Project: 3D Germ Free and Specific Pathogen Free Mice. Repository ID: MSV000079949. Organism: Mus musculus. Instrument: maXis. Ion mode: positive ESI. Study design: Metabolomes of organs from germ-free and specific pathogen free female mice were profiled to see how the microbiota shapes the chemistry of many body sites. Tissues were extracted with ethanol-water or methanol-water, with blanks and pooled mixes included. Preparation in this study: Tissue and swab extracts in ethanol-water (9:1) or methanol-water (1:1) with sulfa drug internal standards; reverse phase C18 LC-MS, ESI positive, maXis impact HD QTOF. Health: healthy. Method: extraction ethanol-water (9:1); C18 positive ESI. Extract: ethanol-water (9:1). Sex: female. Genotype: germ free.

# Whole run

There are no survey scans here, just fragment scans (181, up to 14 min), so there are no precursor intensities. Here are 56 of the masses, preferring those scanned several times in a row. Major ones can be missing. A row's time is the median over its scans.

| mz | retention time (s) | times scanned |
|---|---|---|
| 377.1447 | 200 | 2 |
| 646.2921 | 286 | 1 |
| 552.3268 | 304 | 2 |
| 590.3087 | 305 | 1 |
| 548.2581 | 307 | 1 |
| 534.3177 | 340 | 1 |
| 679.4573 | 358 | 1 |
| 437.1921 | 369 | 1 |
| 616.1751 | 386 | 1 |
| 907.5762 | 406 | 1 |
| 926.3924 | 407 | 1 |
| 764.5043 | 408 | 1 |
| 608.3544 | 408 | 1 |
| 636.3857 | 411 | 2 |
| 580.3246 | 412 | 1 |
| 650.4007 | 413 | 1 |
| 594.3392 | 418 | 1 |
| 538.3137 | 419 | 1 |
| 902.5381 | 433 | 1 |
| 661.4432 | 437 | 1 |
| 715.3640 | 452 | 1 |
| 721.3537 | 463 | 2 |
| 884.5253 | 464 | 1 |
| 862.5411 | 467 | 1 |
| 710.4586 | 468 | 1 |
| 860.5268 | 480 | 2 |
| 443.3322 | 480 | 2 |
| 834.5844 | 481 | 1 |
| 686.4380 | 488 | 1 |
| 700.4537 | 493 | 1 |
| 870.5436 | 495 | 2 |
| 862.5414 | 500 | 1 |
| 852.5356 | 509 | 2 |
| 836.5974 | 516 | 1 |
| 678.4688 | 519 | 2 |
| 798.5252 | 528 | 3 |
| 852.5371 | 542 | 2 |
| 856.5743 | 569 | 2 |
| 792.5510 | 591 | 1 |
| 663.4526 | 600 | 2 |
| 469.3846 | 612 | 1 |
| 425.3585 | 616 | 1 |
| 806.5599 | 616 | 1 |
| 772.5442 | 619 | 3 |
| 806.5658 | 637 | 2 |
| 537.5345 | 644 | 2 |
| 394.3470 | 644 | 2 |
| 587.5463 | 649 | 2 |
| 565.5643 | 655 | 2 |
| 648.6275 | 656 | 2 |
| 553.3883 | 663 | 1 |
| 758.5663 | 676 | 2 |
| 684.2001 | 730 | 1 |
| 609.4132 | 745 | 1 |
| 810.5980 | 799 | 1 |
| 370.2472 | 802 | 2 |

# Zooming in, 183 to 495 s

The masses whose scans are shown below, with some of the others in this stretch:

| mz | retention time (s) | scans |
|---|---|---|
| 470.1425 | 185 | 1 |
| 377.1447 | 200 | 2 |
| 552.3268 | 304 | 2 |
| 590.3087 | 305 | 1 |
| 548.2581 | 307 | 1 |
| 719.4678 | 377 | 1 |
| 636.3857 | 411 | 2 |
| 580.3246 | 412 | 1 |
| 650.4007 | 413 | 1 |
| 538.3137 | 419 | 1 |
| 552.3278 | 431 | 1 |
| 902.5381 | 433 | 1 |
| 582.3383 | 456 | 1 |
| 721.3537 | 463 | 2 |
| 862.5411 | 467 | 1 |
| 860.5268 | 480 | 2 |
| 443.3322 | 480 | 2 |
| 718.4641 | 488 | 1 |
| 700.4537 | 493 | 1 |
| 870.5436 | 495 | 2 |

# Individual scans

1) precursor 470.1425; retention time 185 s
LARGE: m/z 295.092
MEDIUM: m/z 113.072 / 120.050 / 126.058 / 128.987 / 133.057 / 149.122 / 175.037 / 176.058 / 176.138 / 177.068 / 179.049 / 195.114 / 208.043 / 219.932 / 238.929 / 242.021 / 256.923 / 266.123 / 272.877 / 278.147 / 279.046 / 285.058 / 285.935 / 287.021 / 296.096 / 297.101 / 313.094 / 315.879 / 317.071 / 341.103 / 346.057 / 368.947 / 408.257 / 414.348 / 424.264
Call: Tentative composition C20H20N7O7+. (p = 0.63).
Peaks:
317.071: C8H11N7O7+•
313.094: C15H13N4O4+
285.058: C8H9N6O6+
279.046: C9H7N6O5+
195.114: C10H15N2O2+
179.049: C13H7O+
176.058: C9H8N2O2+•
Possible structures for C20H19N7O7 [M+H]+ (probability):
N=c1nc(O)c2nc(CN(C=O)c3ccc(C(=O)NC(CCC(=O)O)C(=O)O)cc3)cnc2[nH]1, p=45%
something else, p=55%

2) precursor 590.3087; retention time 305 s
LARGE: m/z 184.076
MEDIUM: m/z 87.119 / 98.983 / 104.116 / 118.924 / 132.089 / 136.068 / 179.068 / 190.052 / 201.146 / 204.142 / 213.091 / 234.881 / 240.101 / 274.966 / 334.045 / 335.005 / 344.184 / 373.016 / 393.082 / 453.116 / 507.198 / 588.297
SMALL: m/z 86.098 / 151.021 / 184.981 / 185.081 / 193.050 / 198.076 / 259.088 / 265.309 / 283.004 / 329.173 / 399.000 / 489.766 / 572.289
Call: Tentative composition C28H49NO10P+.

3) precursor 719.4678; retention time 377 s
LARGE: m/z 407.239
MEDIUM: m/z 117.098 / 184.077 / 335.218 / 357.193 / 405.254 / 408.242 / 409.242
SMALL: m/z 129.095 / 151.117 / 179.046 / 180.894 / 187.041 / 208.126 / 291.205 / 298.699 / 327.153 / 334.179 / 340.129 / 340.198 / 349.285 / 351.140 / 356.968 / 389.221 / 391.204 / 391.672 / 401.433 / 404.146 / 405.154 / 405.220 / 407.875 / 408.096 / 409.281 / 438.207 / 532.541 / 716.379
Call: No formula scored well. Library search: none.

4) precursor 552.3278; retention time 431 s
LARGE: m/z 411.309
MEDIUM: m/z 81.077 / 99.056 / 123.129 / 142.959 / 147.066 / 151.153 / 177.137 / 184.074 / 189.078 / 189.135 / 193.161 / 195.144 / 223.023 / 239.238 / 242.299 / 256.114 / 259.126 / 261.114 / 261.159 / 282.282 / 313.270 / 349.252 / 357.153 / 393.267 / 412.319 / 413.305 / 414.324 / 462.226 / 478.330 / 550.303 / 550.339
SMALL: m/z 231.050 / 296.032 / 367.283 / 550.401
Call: Tentative composition C26H51NO9P+. (p = 0.81).
Peaks:
478.330: C24H49NO6P+ (C2H2O3 lost)
412.319: C20H47NO5P+
411.309: C24H43O5+
367.283: C22H39O4+
349.252: C18H38O4P+
239.238: C16H31O+
223.023: C10H7O6+
189.078: C11H11NO2+•
147.066: C6H11O4+

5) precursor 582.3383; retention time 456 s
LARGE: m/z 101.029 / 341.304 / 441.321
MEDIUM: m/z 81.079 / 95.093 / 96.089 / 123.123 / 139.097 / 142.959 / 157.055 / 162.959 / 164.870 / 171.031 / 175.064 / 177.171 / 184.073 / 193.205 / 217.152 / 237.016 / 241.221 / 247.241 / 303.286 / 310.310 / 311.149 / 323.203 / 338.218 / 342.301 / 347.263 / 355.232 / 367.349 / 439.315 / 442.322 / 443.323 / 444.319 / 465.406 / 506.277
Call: Neutral losses: C2H8NO4P to 441.321. No formula scored well. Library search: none.

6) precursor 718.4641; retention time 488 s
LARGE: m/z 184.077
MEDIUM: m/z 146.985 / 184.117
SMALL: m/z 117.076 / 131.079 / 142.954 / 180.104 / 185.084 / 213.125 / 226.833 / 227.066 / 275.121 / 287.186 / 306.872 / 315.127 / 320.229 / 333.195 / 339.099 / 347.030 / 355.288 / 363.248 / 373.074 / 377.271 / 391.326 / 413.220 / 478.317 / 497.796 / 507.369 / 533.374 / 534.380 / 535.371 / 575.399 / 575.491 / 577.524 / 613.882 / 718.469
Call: Tentatively the lipid PS 31:2 (C37H68NO10P, [M+H]+). (p = 0.57).
Peaks:
718.469: C37H69NO10P+ (precursor)
534.380: C31H52NO6+
507.369: C30H51O6+
478.317: C27H44NO6+
287.186: C15H27O5+
213.125: C8H22O4P+
146.985: C4H4O4P+
142.954: C4O4P+

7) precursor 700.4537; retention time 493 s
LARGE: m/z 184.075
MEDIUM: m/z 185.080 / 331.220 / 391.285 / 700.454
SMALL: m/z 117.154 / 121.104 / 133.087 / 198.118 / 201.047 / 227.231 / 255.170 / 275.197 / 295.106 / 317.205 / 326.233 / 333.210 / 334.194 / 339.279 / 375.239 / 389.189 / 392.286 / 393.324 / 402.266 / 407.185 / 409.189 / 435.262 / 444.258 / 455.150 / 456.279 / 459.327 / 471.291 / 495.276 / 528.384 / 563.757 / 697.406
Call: Tentatively the lipid PS O-31:4 (C37H66NO9P, [M+H]+). (p = 0.57).
Peaks:
700.454: C37H67NO9P+ (precursor)
528.384: C29H55NO5P+
407.185: C18H32O8P+
402.266: C24H36NO4+
391.285: C24H39O4+
326.233: C18H32NO4+
255.170: C11H28O4P+

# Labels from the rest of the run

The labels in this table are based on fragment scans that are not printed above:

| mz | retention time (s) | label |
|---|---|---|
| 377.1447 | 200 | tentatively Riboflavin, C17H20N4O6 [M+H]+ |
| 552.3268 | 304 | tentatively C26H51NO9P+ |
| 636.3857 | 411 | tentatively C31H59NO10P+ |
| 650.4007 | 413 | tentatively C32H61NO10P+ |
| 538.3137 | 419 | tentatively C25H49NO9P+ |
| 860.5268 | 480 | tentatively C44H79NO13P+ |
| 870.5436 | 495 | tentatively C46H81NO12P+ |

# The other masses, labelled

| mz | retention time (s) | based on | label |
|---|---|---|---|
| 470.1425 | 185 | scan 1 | tentatively C20H20N7O7+ |
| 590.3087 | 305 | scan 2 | tentatively C28H49NO10P+ |
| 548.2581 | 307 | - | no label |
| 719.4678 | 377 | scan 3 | no label |
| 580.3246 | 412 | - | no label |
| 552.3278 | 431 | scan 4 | tentatively C26H51NO9P+ |
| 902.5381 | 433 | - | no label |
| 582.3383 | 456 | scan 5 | no label |
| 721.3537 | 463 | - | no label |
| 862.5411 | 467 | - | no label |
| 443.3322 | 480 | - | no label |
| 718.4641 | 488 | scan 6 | tentatively PS 31:2, C37H68NO10P [M+H]+ |
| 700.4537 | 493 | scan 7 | tentatively PS O-31:4, C37H66NO9P [M+H]+ |